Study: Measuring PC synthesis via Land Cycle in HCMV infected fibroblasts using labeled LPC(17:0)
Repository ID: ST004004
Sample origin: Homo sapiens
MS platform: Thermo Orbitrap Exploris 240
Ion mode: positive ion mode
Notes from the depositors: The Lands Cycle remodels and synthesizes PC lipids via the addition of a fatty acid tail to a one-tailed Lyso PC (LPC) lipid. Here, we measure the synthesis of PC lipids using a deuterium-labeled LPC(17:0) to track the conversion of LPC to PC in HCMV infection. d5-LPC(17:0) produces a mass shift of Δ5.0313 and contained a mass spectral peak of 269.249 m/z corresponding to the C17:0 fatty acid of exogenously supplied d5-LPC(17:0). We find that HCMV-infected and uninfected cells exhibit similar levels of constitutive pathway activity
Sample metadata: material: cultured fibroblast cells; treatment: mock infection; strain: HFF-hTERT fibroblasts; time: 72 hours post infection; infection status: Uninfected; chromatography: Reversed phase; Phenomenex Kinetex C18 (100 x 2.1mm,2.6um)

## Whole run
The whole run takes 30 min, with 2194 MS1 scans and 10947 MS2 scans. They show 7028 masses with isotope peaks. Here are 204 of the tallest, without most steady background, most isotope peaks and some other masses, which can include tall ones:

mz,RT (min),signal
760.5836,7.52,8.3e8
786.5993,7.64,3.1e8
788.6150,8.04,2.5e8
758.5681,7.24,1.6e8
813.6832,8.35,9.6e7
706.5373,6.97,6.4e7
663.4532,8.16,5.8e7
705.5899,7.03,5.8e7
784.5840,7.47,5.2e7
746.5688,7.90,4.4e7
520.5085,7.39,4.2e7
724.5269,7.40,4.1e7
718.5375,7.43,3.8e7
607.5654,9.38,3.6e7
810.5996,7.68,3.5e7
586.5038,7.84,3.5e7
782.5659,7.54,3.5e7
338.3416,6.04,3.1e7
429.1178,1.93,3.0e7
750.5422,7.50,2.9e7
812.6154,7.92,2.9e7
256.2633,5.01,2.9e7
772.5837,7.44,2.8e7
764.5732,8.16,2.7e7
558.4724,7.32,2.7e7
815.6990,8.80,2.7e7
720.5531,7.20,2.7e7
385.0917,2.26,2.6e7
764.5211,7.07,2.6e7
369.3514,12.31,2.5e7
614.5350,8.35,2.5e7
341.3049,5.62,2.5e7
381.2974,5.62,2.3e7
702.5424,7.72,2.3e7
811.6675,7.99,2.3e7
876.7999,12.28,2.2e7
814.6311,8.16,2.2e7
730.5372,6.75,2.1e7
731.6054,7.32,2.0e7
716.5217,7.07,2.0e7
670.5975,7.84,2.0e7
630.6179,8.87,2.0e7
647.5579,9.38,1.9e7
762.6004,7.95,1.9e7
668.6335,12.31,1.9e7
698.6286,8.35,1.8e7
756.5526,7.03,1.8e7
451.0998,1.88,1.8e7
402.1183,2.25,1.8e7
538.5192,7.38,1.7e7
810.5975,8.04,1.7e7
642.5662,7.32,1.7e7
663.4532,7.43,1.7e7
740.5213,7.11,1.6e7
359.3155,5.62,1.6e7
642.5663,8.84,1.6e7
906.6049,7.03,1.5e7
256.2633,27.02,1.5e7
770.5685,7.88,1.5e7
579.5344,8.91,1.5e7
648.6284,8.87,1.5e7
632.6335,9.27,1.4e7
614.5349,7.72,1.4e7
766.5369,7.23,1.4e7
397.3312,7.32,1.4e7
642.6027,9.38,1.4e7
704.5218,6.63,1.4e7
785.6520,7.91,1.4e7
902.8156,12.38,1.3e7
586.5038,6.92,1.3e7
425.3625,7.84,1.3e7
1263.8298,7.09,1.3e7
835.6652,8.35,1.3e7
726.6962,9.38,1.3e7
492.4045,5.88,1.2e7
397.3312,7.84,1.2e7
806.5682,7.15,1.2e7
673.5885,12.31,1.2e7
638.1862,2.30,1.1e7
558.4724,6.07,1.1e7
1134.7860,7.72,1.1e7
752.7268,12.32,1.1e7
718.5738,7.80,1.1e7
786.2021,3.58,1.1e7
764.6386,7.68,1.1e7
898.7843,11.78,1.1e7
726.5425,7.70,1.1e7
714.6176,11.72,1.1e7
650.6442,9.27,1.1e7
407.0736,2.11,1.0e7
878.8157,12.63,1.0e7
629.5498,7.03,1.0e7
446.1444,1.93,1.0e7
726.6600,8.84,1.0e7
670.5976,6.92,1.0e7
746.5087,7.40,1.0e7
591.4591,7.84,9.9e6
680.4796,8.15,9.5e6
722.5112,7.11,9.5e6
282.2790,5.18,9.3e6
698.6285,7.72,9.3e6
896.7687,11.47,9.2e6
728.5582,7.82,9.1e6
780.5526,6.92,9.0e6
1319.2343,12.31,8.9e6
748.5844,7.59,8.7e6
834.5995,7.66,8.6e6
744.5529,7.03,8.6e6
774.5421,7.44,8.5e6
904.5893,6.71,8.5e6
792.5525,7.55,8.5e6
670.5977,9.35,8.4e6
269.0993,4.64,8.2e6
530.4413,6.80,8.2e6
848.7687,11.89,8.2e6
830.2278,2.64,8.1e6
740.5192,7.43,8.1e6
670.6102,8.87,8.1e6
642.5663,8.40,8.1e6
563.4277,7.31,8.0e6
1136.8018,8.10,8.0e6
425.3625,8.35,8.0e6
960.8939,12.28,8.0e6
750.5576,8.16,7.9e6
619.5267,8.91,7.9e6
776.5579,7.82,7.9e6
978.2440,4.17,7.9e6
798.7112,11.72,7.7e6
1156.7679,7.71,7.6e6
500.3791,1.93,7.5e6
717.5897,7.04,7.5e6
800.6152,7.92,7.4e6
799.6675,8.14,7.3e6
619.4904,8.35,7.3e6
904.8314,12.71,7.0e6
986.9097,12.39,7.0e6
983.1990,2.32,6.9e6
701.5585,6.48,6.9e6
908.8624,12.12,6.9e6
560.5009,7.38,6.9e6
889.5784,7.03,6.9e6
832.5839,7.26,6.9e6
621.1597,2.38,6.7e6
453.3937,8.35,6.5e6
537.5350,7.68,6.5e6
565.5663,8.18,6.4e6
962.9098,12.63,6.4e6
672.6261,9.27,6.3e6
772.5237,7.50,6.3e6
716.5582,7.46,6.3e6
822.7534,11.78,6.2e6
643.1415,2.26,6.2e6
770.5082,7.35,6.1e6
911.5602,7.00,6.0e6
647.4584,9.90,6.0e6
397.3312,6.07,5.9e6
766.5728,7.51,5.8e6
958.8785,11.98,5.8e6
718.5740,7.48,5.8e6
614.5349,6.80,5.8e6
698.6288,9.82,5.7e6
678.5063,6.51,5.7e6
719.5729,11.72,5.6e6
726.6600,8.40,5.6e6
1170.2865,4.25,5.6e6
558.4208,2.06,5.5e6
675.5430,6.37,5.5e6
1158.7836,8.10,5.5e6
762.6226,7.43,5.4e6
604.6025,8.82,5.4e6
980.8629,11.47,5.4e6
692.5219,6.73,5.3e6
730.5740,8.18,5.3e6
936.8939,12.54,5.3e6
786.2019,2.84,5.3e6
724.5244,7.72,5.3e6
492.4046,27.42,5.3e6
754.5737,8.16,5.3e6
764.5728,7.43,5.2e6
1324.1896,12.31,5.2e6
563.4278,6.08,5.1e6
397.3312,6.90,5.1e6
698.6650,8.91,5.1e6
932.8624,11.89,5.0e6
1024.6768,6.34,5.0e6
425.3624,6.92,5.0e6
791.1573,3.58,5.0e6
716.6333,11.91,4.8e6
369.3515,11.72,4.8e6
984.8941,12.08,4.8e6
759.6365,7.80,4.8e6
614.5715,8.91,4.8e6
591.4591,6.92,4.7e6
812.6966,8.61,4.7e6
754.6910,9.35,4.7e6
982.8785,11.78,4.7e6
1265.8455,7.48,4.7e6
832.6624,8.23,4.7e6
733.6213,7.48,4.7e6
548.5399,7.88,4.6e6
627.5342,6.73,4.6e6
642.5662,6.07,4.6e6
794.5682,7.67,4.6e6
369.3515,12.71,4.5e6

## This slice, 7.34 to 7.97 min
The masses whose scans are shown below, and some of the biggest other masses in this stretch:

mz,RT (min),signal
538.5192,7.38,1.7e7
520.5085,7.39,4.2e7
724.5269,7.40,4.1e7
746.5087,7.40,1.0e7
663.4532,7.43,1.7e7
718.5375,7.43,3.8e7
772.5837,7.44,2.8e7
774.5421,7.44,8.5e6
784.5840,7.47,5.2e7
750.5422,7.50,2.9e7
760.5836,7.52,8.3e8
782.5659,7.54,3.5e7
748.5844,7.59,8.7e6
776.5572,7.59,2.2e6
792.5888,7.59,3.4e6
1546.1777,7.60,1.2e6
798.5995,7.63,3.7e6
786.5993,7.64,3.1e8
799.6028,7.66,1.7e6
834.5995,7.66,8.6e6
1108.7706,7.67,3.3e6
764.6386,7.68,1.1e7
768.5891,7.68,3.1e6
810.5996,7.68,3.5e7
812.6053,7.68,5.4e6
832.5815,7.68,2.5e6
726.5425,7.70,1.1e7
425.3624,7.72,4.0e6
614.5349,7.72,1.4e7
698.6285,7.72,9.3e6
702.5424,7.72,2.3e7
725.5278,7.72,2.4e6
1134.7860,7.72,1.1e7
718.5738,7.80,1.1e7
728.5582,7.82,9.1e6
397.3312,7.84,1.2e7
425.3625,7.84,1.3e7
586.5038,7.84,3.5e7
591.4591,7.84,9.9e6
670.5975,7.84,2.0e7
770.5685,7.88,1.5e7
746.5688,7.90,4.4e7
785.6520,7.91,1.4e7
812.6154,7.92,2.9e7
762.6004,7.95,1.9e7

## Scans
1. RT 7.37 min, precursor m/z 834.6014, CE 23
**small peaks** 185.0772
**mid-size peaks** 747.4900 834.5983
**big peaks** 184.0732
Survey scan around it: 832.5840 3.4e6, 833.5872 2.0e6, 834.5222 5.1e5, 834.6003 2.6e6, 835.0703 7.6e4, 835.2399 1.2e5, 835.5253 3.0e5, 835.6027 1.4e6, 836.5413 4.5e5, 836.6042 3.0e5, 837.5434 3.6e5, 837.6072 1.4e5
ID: Likely the lipid PC 40:6 (C48H84NO8P, [M+H]+). This scan alone may not settle the call. (p = 0.86).
Peak assignments: 834.5983 C48H85NO8P+ precursor | 184.0732 C5H15NO4P+

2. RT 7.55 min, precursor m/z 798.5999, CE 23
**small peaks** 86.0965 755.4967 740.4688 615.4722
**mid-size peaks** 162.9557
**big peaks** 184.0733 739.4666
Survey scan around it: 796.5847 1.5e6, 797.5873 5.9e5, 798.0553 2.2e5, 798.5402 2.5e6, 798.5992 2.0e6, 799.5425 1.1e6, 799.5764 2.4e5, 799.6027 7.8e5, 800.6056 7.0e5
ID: C45H85NO8P+; most likely C45H84NO8P as [M+H]+. No structure assigned. (p = 0.99). Likely class: Glycerophospholipids.
Peak assignments: 184.0733 C5H15NO4P+ | 86.0965 C5H12N+

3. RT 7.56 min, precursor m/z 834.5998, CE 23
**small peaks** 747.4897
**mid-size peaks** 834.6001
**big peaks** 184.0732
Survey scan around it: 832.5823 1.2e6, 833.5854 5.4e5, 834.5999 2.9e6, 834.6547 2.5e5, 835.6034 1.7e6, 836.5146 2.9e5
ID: C48H85NO8P+; most likely C48H84NO8P as [M+H]+. No structure assigned. (p = 0.92). Likely class: Glycerophospholipids.
Peak assignments: 834.6001 C48H85NO8P+ precursor | 184.0732 C5H15NO4P+

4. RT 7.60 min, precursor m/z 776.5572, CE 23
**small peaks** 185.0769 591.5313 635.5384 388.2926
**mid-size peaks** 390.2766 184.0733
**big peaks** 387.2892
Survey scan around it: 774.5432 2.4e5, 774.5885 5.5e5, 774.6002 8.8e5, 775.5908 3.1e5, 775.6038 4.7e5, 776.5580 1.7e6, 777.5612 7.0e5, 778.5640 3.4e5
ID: Composition C45H79NO7P+; not identified further. (p = 1.00). Likely class: Glycerophospholipids.
Peak assignments: 390.2766 C20H41NO4P+ | 387.2892 C25H39O3+ | 184.0733 C5H15NO4P+

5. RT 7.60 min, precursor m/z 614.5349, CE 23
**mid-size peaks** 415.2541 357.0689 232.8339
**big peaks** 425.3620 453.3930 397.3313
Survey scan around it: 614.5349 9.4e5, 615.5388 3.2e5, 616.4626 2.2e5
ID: C36H72NO6+; most likely C36H68O6 as [M+NH4]+. No structure assigned. (p = 0.98).
Peak assignments: 453.3930 C28H53O4+ | 425.3620 C26H49O4+ | 397.3313 C24H45O4+

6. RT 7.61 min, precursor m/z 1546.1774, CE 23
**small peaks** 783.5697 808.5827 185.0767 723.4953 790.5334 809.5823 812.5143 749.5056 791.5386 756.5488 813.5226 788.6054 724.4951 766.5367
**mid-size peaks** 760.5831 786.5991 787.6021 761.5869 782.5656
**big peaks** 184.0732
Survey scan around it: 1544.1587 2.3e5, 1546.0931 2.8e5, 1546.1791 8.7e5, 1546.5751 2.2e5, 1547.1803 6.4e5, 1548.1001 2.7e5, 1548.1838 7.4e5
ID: Ion formula probably C84H168N2NaO16P2+. Another ion of the same compound would help confirm this. Much of the strong signal is not assigned to this ion.

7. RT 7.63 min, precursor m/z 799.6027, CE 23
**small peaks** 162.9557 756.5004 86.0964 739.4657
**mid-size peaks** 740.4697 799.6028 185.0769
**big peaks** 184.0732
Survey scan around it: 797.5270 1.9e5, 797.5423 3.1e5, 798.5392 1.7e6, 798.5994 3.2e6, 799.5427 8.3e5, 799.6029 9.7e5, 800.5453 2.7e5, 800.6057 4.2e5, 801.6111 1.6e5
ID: Ion formula probably C45H85NO8P+.

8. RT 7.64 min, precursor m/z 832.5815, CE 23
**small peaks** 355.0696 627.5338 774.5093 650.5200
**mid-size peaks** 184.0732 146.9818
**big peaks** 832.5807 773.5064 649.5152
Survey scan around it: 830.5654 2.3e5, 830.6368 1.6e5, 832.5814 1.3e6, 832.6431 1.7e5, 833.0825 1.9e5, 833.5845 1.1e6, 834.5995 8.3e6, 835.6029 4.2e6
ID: Ion formula probably C46H84NNaO8P+. (p = 0.80). Likely class: Glycerophospholipids.
Peak assignments: 832.5807 C46H84NNaO8P+ precursor | 146.9818 C2H5NaO4P+

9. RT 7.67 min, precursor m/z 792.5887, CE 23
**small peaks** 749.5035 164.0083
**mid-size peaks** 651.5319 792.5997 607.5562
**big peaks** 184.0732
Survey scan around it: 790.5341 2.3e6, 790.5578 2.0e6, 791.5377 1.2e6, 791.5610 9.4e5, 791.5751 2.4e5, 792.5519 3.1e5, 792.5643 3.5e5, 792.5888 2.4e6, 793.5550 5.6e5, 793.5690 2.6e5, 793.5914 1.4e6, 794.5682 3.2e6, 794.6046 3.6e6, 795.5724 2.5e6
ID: Lipid: PC O-38:6 (C46H82NO7P, [M+H]+). Sum composition; the individual chains are not resolved.
Peak assignments: 651.5319 C36H76O7P+ | 184.0732 C5H15NO4P+

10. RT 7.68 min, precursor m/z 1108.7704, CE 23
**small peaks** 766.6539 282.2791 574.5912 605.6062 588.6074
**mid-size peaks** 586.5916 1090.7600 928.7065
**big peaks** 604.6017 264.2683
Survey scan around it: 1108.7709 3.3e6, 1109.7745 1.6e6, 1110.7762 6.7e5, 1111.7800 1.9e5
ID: Composition C58H110NO18+; not identified further. Much of the strong signal is not assigned to this ion.

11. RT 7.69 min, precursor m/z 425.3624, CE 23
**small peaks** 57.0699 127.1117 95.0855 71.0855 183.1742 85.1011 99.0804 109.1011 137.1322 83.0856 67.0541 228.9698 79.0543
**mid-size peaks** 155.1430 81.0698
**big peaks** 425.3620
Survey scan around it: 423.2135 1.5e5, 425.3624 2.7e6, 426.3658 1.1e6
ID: Comes out with scan 5, whose fragments include this mass, so it may be a piece formed before the scan. Going by this scan only: Composition C26H49O4+; not identified further. (p = 1.00).
Peak assignments: 425.3620 C26H49O4+ precursor | 183.1742 C12H23O+ | 155.1430 C10H19O+ | 137.1322 C10H17+ | 127.1117 C8H15O+ | 109.1011 C8H13+ | 99.0804 C6H11O+ | 95.0855 C7H11+ | 85.1011 C6H13+ | 83.0856 C6H11+ | 81.0698 C6H9+ | 79.0543 C6H7+ | 71.0855 C5H11+ | 67.0541 C5H7+ | 57.0699 C4H9+

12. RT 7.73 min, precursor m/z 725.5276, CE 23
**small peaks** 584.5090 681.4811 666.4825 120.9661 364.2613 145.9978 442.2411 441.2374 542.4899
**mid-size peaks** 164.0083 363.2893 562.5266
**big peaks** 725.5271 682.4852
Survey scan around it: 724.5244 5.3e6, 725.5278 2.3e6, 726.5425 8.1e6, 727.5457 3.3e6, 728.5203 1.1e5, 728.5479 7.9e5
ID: Composition C39H76NNaO7P+; not identified further. What was isolated is the M+1 isotope of that ion.

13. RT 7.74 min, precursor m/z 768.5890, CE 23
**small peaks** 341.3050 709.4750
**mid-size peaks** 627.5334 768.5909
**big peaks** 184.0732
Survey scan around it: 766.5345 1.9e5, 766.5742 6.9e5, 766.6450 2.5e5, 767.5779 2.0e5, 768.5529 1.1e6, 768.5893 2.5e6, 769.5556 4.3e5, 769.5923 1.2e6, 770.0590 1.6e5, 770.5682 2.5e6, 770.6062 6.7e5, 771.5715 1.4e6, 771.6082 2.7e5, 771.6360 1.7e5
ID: [M+H]+ of PC O-36:4, C44H82NO7P (rule-based lipid annotation). Only the total of carbons and double bonds is known.
Peak assignments: 768.5909 C44H83NO7P+ precursor | 627.5334 C41H71O4+ | 341.3050 C21H41O3+ | 184.0732 C5H15NO4P+

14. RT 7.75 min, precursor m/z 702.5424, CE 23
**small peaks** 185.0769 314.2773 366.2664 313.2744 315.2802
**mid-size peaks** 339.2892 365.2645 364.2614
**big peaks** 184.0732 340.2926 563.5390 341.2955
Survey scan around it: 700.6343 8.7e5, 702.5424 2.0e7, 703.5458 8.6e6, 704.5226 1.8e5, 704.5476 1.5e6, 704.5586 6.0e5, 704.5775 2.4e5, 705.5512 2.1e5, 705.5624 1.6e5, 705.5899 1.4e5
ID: Composition C39H77NO7P+; not identified further. (p = 0.94). Likely class: Glycerophospholipids.
Peak assignments: 563.5390 C37H71O3+ | 364.2614 C18H39NO4P+ | 339.2892 C21H39O3+ | 313.2744 C19H37O3+ | 184.0732 C5H15NO4P+

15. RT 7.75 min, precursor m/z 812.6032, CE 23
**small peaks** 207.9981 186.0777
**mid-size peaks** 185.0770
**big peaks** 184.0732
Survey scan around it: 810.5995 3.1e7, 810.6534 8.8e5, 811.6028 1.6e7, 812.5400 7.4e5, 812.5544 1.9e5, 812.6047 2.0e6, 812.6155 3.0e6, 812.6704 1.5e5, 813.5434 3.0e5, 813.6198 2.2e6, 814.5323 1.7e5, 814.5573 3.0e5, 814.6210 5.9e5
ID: Likely the lipid PC 38:4 (C46H84NO8P, [M+H]+). What was isolated is the M+2 isotope of that ion. (p = 0.88) The spectrum may be mixed.

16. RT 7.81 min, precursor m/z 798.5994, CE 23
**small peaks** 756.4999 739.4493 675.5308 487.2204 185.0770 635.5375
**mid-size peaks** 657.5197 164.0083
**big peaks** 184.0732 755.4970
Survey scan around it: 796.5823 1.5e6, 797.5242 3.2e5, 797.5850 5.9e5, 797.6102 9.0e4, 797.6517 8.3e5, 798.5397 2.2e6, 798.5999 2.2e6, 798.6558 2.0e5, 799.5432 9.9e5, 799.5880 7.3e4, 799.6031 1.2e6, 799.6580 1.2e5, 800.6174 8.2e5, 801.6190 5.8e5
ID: Ion formula probably C45H85NO8P+.
Peak assignments: 657.5197 C38H74O6P+ | 184.0732 C5H15NO4P+

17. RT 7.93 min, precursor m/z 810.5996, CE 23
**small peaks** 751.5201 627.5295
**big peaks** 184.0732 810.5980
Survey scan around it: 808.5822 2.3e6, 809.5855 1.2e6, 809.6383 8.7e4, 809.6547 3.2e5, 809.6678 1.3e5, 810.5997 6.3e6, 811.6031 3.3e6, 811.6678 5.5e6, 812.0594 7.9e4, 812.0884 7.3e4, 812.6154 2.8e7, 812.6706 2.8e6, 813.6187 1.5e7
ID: Lipid: PC 38:4 (C46H84NO8P, [M+H]+).
Peak assignments: 810.5980 C46H85NO8P+ precursor | 184.0732 C5H15NO4P+

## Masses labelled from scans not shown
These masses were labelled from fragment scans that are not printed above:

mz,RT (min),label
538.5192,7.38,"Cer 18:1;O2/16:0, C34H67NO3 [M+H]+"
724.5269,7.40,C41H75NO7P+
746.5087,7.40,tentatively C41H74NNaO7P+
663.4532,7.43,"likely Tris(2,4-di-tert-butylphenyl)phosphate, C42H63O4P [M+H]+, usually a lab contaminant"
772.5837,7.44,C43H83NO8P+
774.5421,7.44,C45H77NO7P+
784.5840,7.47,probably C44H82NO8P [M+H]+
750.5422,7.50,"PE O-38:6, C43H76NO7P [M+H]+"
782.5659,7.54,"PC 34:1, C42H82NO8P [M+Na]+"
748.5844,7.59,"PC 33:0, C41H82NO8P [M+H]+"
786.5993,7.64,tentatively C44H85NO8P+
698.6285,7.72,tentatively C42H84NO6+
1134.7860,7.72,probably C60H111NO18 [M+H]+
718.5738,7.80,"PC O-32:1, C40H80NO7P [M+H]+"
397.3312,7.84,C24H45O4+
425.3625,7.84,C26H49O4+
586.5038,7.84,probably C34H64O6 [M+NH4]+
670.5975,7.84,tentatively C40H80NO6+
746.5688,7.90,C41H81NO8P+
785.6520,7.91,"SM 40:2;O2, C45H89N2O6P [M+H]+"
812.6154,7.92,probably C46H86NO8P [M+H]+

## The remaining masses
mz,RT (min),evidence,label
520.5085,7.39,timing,probably [M+H-H2O]+ of the molecule that gives 538.5192 (Cer 18:1;O2/16:0)
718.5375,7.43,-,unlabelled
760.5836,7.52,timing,probably [M+H]+ of the molecule that gives 782.5659 (PC 34:1)
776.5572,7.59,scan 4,C45H79NO7P+
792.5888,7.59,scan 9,"PC O-38:6, C46H82NO7P [M+H]+"
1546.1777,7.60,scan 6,tentatively C84H168N2NaO16P2+ (the spectrum may be mixed)
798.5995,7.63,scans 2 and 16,probably C45H84NO8P [M+H]+
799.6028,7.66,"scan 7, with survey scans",probably an isotope peak of 798.5995
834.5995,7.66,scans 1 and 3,"likely PC 40:6, C48H84NO8P [M+H]+"
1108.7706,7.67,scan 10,probably C58H110NO18+ (the spectrum may be mixed)
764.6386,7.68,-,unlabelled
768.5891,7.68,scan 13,"PC O-36:4, C44H82NO7P [M+H]+"
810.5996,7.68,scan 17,"PC 38:4, C46H84NO8P [M+H]+"
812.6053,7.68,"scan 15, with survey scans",probably an isotope peak of 810.5996
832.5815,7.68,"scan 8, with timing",probably [M+Na]+ of the molecule that gives 810.5996 (PC 38:4)
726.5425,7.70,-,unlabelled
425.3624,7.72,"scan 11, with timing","C26H49O4+, probably an in-source fragment of the molecule that gives 614.5349 (C36H68O6)"
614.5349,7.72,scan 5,probably C36H68O6 [M+NH4]+
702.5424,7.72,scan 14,C39H77NO7P+
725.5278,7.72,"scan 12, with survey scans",probably an isotope peak of 724.5244
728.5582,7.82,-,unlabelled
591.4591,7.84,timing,probably [M+Na]+ of the molecule that gives 586.5038 (C34H64O6)
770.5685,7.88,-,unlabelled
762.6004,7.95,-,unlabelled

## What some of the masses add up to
- At 7.38 min, 2 masses probably come from one molecule, Cer 18:1;O2/16:0 (C34H67NO3): 538.5192 [M+H]+ and 520.5085 [M+H-H2O]+.
- At 7.54 min, 2 masses probably come from one molecule, PC 34:1 (C42H82NO8P): 782.5659 [M+Na]+ and 760.5836 [M+H]+.
- At 7.68 min, 2 masses probably come from one molecule, PC 38:4 (C46H84NO8P): 810.5996 [M+H]+ and 832.5815 [M+Na]+.
- At 7.72 min, 2 masses probably come from one molecule, C36H68O6: 614.5349 [M+NH4]+ and 425.3624 fragment.
- At 7.84 min, 2 masses probably come from one molecule, C34H64O6: 586.5038 [M+NH4]+ and 591.4591 [M+Na]+.